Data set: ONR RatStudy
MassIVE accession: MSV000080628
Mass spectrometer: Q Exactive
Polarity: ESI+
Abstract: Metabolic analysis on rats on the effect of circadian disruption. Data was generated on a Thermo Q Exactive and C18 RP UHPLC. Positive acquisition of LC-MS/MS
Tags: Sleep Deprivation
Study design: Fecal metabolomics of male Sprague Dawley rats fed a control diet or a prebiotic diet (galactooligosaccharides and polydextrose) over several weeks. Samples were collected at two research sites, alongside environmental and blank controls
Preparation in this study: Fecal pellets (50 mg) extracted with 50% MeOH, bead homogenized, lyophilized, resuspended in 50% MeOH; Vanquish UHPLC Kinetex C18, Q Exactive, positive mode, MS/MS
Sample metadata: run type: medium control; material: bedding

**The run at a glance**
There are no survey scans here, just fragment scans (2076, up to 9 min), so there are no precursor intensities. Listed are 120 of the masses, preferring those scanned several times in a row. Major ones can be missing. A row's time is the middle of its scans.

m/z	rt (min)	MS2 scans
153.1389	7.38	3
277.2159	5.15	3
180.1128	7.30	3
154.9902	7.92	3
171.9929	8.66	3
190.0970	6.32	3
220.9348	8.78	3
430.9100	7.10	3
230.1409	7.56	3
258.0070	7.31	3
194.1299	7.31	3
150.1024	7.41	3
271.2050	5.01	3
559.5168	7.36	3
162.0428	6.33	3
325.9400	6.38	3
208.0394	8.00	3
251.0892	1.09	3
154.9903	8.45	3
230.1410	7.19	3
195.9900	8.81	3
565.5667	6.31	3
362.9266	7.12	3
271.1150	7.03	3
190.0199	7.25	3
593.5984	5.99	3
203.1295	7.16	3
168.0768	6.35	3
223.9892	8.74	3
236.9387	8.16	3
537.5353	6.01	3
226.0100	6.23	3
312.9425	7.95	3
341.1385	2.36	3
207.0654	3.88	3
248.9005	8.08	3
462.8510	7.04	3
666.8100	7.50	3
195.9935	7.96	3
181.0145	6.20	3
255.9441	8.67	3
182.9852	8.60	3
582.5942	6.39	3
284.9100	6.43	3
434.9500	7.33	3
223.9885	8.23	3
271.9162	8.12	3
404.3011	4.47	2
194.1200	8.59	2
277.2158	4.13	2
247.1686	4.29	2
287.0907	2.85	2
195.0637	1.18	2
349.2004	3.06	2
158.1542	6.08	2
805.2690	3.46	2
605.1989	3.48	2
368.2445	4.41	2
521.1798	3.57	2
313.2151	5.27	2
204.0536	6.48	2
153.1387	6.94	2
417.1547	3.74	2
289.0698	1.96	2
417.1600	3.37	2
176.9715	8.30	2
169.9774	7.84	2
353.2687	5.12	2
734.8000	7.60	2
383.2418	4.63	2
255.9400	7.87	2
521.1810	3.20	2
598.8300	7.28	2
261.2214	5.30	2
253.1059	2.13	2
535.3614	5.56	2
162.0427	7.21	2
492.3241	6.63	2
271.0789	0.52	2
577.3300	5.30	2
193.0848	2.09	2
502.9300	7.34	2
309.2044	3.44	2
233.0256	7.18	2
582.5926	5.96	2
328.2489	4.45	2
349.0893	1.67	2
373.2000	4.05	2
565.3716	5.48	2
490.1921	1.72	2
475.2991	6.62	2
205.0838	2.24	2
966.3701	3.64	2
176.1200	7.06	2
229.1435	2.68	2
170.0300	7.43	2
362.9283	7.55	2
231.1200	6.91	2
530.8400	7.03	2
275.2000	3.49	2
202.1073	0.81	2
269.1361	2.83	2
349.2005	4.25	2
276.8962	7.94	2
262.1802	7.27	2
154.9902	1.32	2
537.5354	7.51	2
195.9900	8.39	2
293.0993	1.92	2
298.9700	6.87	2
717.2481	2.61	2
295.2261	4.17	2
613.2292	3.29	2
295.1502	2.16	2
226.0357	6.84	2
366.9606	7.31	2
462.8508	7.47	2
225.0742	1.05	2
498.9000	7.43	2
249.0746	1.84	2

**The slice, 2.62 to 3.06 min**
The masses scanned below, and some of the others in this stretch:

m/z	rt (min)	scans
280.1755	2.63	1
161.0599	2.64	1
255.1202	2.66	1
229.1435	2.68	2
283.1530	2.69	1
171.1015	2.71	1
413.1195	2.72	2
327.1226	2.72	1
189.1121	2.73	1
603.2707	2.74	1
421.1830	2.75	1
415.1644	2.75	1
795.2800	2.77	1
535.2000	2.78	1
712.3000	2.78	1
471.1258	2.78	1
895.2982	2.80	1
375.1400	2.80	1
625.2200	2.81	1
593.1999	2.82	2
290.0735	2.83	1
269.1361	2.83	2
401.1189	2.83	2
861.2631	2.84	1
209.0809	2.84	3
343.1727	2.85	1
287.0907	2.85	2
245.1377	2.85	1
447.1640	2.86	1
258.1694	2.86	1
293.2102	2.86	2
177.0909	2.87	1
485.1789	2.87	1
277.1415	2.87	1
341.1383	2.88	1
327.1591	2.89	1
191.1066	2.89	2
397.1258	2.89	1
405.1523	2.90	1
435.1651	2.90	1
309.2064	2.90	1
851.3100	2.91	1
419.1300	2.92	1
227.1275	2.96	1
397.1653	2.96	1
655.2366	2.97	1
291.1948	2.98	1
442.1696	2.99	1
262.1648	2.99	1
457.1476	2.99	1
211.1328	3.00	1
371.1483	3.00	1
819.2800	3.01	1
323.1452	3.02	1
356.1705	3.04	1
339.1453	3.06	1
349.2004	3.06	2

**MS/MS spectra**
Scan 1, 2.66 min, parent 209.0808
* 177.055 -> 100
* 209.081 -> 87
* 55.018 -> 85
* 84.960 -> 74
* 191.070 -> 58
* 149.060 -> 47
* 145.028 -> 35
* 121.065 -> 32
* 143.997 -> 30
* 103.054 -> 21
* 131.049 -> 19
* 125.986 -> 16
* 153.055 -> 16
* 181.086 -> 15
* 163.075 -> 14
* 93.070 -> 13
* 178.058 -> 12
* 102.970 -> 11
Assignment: [M+H]+ of C11H12O4; probably Sinapaldehyde, COc1cc(C=CC=O)cc(OC)c1O or a near isomer.
Ranked candidates for C11H12O4 [M+H]+: Sinapaldehyde, COc1cc(C=CC=O)cc(OC)c1O 0.48; COc1cc(C2(C=O)CC2)cc(O)c1O 0.08; not listed 0.44
Assigned peaks: 55.018 C3H3O+; 93.070 C7H9+; 103.054 C8H7+; 121.065 C8H9O+ (C3H4O3 lost); 131.049 C9H7O+ (C2H6O3 lost); 145.028 C9H5O2+; 149.060 C9H9O2+ (C2H4O2 lost); 153.055 C8H9O3+ (C3H4O lost); 163.075 C10H11O2+ (CH2O2 lost); 177.055 C10H9O3+ (CH4O lost); 181.086 C10H13O3+ (CO lost); 191.070 C11H11O3+ (H2O lost); 209.081 C11H13O4+ (precursor)

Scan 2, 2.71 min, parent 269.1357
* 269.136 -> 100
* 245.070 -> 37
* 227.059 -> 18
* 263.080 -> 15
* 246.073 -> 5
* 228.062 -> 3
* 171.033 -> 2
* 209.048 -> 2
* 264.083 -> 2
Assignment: Best ion formula, uncertain: C12H22NaO5+. A better scan would help confirm this.

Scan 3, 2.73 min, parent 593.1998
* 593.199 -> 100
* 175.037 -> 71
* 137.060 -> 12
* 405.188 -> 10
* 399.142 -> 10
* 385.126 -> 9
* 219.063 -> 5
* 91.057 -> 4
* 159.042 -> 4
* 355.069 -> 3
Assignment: Ion C30H34NaO11+, likely [M+Na]+ of C30H34O11; structure open.
Assigned peaks: 137.060 C8H9O2+; 159.042 C8H8NaO2+; 175.037 C8H8NaO3+; 219.063 C10H12NaO4+; 593.199 C30H34NaO11+ (precursor)

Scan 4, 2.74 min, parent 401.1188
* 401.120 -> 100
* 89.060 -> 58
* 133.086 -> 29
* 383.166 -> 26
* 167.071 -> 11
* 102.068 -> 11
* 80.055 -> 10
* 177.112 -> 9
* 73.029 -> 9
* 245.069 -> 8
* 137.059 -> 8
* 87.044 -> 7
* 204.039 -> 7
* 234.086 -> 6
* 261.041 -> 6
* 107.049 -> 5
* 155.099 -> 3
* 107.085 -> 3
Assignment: Low-mass fragments fit 107.085 C8H11+, 89.060 C4H9O2+, 87.044 C4H7O2+, 73.029 C3H5O2+. Formula: undetermined. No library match.

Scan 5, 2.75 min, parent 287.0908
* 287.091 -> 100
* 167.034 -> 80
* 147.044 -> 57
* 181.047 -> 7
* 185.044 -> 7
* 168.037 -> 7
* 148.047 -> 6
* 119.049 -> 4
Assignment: C16H14O5, seen as [M+H]+. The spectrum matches Sakuranetin, COc1cc(O)c2c(c1)OC(c1ccc(O)cc1)CC2=O (MSI level 2). Regioisomers cannot be ruled out by MS2.
Assigned peaks: 119.049 C8H7O+; 147.044 C9H7O2+; 167.034 C8H7O4+; 287.091 C16H15O5+ (precursor)

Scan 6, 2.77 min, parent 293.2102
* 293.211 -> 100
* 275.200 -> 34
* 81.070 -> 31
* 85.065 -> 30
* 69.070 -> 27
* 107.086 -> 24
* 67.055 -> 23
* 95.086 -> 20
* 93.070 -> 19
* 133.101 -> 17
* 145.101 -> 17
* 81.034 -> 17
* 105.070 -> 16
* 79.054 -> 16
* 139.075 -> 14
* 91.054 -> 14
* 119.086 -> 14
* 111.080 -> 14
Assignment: Ion formula C18H29O3+; adduct and structure open.
Assigned peaks: 67.055 C5H7+; 69.070 C5H9+; 79.054 C6H7+; 81.034 C5H5O+; 81.070 C6H9+; 85.065 C5H9O+; 91.054 C7H7+; 93.070 C7H9+; 95.086 C7H11+; 105.070 C8H9+; 107.086 C8H11+; 111.080 C7H11O+; 119.086 C9H11+; 133.101 C10H13+; 139.075 C8H11O2+; 145.101 C11H13+; 275.200 C18H27O2+ (H2O lost); 293.211 C18H29O3+ (precursor)

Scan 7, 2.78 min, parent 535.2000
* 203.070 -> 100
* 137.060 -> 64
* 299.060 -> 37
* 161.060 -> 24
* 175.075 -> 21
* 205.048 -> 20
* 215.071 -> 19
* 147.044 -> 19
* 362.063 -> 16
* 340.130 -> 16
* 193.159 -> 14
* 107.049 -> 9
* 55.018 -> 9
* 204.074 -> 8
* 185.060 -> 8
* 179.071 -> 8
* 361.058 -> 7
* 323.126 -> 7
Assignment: Best ion formula, uncertain: C30H31O9+.
Ranked candidates for C30H30O9 [M+H]+: COc1cc(C2Oc3c(OC)cc(C4Oc5c(OC)cc(C=CC=O)cc5C4CO)cc3C2CO)ccc1O 0.20; not listed 0.80
Assigned peaks: 55.018 C3H3O+; 107.049 C7H7O+; 137.060 C8H9O2+; 147.044 C9H7O2+; 161.060 C10H9O2+; 175.075 C11H11O2+; 179.071 C10H11O3+; 185.060 C12H9O2+; 193.159 C13H21O+; 203.070 C12H11O3+; 215.071 C13H11O3+; 323.126 C20H19O4+; 340.130 C20H20O5+•; 362.063 C17H14O9+•

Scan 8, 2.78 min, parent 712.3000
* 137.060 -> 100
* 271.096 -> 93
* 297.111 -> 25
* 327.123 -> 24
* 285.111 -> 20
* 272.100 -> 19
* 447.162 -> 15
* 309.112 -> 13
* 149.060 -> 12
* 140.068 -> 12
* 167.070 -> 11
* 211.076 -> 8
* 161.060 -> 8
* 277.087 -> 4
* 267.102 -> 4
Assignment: Ion C37H46NO13+, likely [M+NH4]+ of C37H42O13; structure open.
Assigned peaks: 137.060 C8H9O2+; 149.060 C9H9O2+; 161.060 C10H9O2+; 167.070 C9H11O3+; 211.076 C14H11O2+; 267.102 C17H15O3+; 271.096 C16H15O4+; 277.087 C18H13O3+; 285.111 C17H17O4+; 297.111 C18H17O4+; 309.112 C19H17O4+; 327.123 C19H19O5+; 447.162 C23H27O9+

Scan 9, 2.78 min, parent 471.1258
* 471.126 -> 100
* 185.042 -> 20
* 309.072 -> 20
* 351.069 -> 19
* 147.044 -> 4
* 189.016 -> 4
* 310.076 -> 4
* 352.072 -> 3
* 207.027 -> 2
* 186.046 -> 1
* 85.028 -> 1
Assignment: Tentatively Sakuranin, COc1cc2c(c(OC3OC(CO)C(O)C(O)C3O)c1)C(=O)CC(c1ccc(O)cc1)O2 or a related isomer (C22H24O10, [M+Na]+).
Assigned peaks: 85.028 C4H5O2+; 147.044 C9H7O2+; 185.042 C6H10NaO5+; 189.016 C8H6NaO4+; 207.027 C8H8NaO5+; 309.072 C16H14NaO5+; 471.126 C22H24NaO10+ (precursor)

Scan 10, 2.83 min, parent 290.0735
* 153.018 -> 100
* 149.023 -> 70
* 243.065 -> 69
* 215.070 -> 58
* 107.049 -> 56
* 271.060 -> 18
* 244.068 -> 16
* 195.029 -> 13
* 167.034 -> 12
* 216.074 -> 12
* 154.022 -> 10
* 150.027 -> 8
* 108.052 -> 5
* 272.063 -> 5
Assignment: Reads as calcium adduct ion (CaC10H20NO4S+).

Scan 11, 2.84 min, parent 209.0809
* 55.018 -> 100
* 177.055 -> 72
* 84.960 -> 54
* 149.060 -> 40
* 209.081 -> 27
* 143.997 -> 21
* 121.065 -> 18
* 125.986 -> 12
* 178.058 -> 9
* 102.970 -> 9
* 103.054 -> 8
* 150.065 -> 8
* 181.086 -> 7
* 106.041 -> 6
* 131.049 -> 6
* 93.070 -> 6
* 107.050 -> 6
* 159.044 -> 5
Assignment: Ion formula C11H13O4+; adduct and structure open.
Assigned peaks: 55.018 C3H3O+; 93.070 C7H9+; 103.054 C8H7+; 107.050 C7H7O+; 121.065 C8H9O+ (C3H4O3 lost); 131.049 C9H7O+ (C2H6O3 lost); 149.060 C9H9O2+ (C2H4O2 lost); 159.044 C10H7O2+; 177.055 C10H9O3+ (CH4O lost); 181.086 C10H13O3+ (CO lost); 209.081 C11H13O4+ (precursor)

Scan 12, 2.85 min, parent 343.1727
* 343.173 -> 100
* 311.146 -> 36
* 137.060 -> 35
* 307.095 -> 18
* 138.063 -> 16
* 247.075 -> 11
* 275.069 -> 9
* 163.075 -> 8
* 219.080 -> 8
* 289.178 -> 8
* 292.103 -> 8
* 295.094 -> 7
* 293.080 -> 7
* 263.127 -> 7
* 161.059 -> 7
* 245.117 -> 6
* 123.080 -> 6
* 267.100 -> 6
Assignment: Mass differences fit CH4O to 311.146. Formula: undetermined. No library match.

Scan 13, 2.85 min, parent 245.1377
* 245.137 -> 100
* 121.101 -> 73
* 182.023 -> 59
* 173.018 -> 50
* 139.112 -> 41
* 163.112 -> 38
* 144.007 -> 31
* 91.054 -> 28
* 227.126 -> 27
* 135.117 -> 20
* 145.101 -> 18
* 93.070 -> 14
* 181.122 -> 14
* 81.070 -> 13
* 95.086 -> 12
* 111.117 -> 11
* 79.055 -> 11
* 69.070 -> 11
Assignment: Ion C12H21O5+, likely [M+H]+ of C12H20O5; structure open.
Ranked candidates for C12H20O5 [M+H]+: Pandangolide 1a, CC1CCCCCC(O)C(=O)C(O)CC(=O)O1 0.07; 6-[5-(carboxymethyl)oxolan-2-yl]hexanoic acid, O=C(O)CCCCCC1CCC(CC(=O)O)O1 0.05; O=C(O)CCCCCCCC1OC(=O)CC1O 0.03; not listed 0.85
Assigned peaks: 69.070 C5H9+; 79.055 C6H7+; 81.070 C6H9+; 91.054 C7H7+; 93.070 C7H9+; 95.086 C7H11+; 111.117 C8H15+; 121.101 C9H13+; 135.117 C10H15+; 139.112 C9H15O+; 145.101 C11H13+; 163.112 C11H15O+; 181.122 C11H17O2+ (CH2O2 + H2O lost); 227.126 C12H19O4+ (H2O lost); 245.137 C12H21O5+ (precursor)

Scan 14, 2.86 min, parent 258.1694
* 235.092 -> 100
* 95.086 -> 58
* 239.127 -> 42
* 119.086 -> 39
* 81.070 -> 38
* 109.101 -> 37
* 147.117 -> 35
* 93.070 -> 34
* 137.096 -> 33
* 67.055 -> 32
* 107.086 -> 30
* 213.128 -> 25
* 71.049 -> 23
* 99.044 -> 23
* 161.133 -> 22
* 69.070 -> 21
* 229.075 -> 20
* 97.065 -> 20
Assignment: Ion C13H24NO4+, likely [M+NH4]+ of C13H20O4; structure open.
Assigned peaks: 67.055 C5H7+; 69.070 C5H9+; 71.049 C4H7O+; 81.070 C6H9+; 93.070 C7H9+; 95.086 C7H11+; 97.065 C6H9O+; 99.044 C5H7O2+; 107.086 C8H11+; 109.101 C8H13+; 119.086 C9H11+; 137.096 C9H13O+; 147.117 C11H15+; 161.133 C12H17+

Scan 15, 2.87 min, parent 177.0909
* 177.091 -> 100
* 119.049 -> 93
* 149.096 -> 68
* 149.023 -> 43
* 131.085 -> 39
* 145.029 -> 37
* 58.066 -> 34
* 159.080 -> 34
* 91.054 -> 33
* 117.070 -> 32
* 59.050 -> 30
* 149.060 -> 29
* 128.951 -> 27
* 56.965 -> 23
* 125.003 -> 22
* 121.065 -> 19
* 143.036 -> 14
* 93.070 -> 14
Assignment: Ion formula C11H13O2+; adduct and structure open.
Assigned peaks: 59.050 C3H7O+; 91.054 C7H7+ (C4H6O2 lost); 93.070 C7H9+ (C4H4O2 lost); 117.070 C9H9+ (C2H4O2 lost); 119.049 C8H7O+ (C3H6O lost); 121.065 C8H9O+ (C3H4O lost); 131.085 C10H11+ (CH2O2 lost); 149.060 C9H9O2+ (C2H4 lost); 149.096 C10H13O+ (CO lost); 159.080 C11H11O+ (H2O lost); 177.091 C11H13O2+ (precursor)

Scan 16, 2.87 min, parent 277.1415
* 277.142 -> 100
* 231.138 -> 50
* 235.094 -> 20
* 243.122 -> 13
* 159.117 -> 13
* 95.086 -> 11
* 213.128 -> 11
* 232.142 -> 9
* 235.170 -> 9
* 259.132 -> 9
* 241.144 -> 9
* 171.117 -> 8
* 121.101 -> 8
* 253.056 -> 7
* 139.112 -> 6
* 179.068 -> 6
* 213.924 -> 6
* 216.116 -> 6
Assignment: Best ion formula, uncertain: C16H21O4+. A better scan would help confirm this.
Ranked candidates: CC(=CCC1=C(C)C(=O)C(C)=C(C)C1=O)CCC(=O)O as [M+H]+ 0.07; Cc1c(C)c(O)c(C=CC2(C)CCC(=O)O2)c(C)c1O as [M+H]+ 0.03; Tocopheronic acid, CC1=C(C)C(=O)C(CCC(C)(O)CCC(=O)O)=C(C)C1=O as [M+H-H2O]+ 0.03; not listed 0.87
Assigned peaks: 95.086 C7H11+; 121.101 C9H13+; 139.112 C9H15O+; 159.117 C12H15+; 171.117 C13H15+; 213.128 C15H17O+ (CH2O2 + H2O lost); 216.116 C14H16O2+•; 231.138 C15H19O2+ (CH2O2 lost); 259.132 C16H19O3+ (H2O lost); 277.142 C16H21O4+ (precursor)

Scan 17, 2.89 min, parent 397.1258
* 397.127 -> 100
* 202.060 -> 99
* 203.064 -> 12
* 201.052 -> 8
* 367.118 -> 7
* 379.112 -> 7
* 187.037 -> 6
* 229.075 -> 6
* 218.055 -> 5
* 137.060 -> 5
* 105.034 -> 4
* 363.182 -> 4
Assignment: Ion C20H22NaO7+, likely [M+Na]+ of C20H22O7; structure open.
Ranked candidates for C20H22O7 [M+Na]+: COc1cc(C(=O)C(CO)Oc2ccc(C=CCO)cc2OC)ccc1O (in silico) 0.20; not listed 0.80
Assigned peaks: 105.034 C7H5O+; 137.060 C8H9O2+; 187.037 C9H8NaO3+; 201.052 C10H10NaO3+; 202.060 C10H11NaO3+•; 367.118 C19H20NaO6+ (CH2O lost); 397.127 C20H22NaO7+ (precursor)

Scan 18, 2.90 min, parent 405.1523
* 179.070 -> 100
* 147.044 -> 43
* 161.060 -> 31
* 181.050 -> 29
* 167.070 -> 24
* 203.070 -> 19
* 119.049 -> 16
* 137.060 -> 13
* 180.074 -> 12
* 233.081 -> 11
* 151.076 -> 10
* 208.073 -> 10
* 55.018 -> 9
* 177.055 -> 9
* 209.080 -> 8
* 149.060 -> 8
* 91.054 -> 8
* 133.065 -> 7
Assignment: Ion C21H25O8+, likely [M+H]+ of C21H24O8; structure open.
Ranked candidates for C21H24O8 [M+H]+: COc1cc(C=CCO)ccc1OC(CO)C(=O)c1cc(OC)c(O)c(OC)c1 (in silico) 0.10; Nitidanin, COc1cc(C2Oc3cc(C=CCO)cc(OC)c3OC2CO)cc(OC)c1O 0.07; COc1cc(O)cc(C2OCC3(O)C(c4cc(OC)c(O)c(OC)c4)OCC23)c1 0.05; not listed 0.78
Assigned peaks: 55.018 C3H3O+; 91.054 C7H7+; 119.049 C8H7O+; 133.065 C9H9O+; 137.060 C8H9O2+; 147.044 C9H7O2+; 149.060 C9H9O2+; 151.076 C9H11O2+; 161.060 C10H9O2+; 167.070 C9H11O3+; 177.055 C10H9O3+; 179.070 C10H11O3+; 181.050 C9H9O4+; 203.070 C12H11O3+; 209.080 C11H13O4+; 233.081 C13H13O4+

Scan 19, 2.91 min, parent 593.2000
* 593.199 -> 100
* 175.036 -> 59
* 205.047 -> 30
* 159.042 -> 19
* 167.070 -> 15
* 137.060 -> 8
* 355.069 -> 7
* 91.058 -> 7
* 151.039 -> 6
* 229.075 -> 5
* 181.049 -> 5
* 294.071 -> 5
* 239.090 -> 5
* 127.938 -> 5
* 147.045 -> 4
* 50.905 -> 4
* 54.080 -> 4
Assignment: Ion C30H34NaO11+, likely [M+Na]+ of C30H34O11; structure open. A better scan would help confirm this.
Assigned peaks: 137.060 C8H9O2+; 147.045 C9H7O2+; 151.039 C8H7O3+; 159.042 C8H8NaO2+; 167.070 C9H11O3+; 175.036 C8H8NaO3+; 181.049 C9H9O4+; 205.047 C9H10NaO4+; 355.069 C15H15O10+; 593.199 C30H34NaO11+ (precursor)

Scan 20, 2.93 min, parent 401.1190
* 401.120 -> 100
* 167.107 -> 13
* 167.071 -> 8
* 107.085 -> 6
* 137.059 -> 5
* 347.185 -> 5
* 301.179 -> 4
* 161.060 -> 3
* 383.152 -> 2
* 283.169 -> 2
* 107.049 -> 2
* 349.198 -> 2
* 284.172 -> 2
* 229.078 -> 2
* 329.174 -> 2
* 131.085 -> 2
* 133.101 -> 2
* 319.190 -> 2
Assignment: Low-mass fragments fit 133.101 C10H13+, 131.085 C10H11+, 107.085 C8H11+. Formula: undetermined. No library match.

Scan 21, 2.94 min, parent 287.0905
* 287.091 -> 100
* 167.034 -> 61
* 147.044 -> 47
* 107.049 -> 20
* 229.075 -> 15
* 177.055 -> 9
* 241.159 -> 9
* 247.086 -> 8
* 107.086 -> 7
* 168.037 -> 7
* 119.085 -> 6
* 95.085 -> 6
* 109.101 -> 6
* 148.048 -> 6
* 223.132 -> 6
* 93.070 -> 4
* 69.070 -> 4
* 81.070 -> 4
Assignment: Ion formula C16H15O5+; adduct and structure open.
Assigned peaks: 69.070 C5H9+; 81.070 C6H9+; 93.070 C7H9+; 107.049 C7H7O+; 107.086 C8H11+; 119.085 C9H11+; 147.044 C9H7O2+; 167.034 C8H7O4+; 177.055 C10H9O3+; 287.091 C16H15O5+ (precursor)

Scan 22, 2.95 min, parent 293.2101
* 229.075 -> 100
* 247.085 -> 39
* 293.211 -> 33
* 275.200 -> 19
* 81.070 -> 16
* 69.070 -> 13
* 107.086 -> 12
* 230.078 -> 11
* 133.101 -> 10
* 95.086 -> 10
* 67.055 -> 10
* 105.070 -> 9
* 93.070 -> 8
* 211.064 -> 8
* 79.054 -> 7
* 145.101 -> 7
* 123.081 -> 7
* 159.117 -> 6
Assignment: Ion formula C18H29O3+; adduct and structure open. Some main peaks are unassigned, so the spectrum may be mixed.

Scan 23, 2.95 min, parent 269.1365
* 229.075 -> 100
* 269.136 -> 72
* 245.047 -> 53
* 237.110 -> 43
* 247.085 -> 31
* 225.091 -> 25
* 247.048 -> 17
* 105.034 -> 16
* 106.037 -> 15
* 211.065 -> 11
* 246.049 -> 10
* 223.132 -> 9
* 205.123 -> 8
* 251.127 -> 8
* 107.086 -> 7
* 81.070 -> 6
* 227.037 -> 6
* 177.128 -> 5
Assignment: Best ion formula, uncertain: C12H22NaO5+. A better scan would help confirm this. Some main peaks are unassigned, so the spectrum may be mixed.

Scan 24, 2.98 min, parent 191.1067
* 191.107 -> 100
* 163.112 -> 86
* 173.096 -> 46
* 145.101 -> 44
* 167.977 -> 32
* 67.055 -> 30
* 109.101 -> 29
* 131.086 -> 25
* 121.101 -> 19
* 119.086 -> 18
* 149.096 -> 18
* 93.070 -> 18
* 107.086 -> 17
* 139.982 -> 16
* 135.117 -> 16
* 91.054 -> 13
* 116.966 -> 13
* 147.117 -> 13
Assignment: Ion formula C12H15O2+; adduct and structure open.
Assigned peaks: 67.055 C5H7+; 91.054 C7H7+; 93.070 C7H9+ (C5H6O2 lost); 107.086 C8H11+ (C4H4O2 lost); 109.101 C8H13+ (C4H2O2 lost); 119.086 C9H11+ (C3H4O2 lost); 121.101 C9H13+ (C3H2O2 lost); 131.086 C10H11+ (C2H4O2 lost); 135.117 C10H15+ (C2O2 lost); 145.101 C11H13+ (CH2O2 lost); 147.117 C11H15+ (CO2 lost); 149.096 C10H13O+ (C2H2O lost); 163.112 C11H15O+ (CO lost); 173.096 C12H13O+ (H2O lost); 191.107 C12H15O2+ (precursor)

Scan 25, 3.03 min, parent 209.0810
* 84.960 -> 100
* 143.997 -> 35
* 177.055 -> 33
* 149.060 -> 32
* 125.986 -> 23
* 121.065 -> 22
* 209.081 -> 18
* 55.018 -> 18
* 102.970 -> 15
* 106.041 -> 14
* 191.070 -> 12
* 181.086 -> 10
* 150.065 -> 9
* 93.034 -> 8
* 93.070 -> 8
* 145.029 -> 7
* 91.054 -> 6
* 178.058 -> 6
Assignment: Ion formula C11H13O4+; adduct and structure open. A better scan would help confirm this. Some main peaks are unassigned, so the spectrum may be mixed.

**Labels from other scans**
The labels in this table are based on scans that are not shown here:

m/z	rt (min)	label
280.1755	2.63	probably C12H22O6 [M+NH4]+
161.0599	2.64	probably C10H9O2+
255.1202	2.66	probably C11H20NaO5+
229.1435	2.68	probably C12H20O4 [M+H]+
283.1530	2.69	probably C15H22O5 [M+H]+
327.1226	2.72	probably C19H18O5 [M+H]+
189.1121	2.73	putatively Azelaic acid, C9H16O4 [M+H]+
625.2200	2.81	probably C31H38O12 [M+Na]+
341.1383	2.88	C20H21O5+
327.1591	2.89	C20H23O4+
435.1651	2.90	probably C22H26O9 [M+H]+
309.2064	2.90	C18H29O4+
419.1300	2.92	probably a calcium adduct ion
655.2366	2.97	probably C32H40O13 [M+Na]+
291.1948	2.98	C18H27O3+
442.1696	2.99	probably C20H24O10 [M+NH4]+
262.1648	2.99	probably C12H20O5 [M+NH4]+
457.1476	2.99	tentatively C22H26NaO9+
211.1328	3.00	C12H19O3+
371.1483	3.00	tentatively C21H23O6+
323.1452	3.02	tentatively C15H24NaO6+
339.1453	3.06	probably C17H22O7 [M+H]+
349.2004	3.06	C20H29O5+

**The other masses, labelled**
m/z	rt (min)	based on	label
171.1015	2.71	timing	probably [M+H-H2O]+ of the molecule that gives 189.1121 (putatively Azelaic acid)
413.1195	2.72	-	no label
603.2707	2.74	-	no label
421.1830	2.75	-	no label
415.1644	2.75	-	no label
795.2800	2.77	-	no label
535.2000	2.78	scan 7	tentatively C30H31O9+
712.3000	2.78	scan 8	probably C37H42O13 [M+NH4]+
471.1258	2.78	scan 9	tentatively Sakuranin or an isomer, C22H24O10 [M+Na]+
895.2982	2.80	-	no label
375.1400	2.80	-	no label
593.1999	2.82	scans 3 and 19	probably C30H34O11 [M+Na]+
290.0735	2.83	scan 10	probably a calcium adduct ion
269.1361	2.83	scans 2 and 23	tentatively C12H22NaO5+
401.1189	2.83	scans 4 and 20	no label
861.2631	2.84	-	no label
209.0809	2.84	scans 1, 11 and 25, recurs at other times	likely Sinapaldehyde or an isomer, C11H12O4 [M+H]+ (perhaps background, or a peak's tail)
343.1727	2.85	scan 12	no label
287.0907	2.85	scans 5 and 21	putatively Sakuranetin, C16H14O5 [M+H]+
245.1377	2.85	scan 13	probably C12H20O5 [M+H]+
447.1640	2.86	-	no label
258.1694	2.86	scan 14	probably C13H20O4 [M+NH4]+
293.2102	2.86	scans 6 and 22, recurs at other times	C18H29O3+ (perhaps background, or a peak's tail)
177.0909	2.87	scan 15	C11H13O2+
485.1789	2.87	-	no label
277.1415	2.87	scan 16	tentatively C16H21O4+
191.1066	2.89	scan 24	C12H15O2+
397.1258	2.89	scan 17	probably C20H22O7 [M+Na]+
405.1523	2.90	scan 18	probably C21H24O8 [M+H]+
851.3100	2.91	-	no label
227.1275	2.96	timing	probably [M+H-H2O]+ of the molecule that gives 262.1648 (C12H20O5)
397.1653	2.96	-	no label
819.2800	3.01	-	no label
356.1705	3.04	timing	probably [M+NH4]+ of the molecule that gives 339.1453 (C17H22O7)

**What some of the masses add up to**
- At 2.73 min, 2 masses probably come from one molecule, putatively Azelaic acid (C9H16O4): 189.1121 [M+H]+ and 171.1015 [M+H-H2O]+.
- At 2.99 min, 2 masses probably come from one molecule, C12H20O5: 262.1648 [M+NH4]+ and 227.1275 [M+H-H2O]+.
- At 3.06 min, 2 masses probably come from one molecule, C17H22O7: 339.1453 [M+H]+ and 356.1705 [M+NH4]+.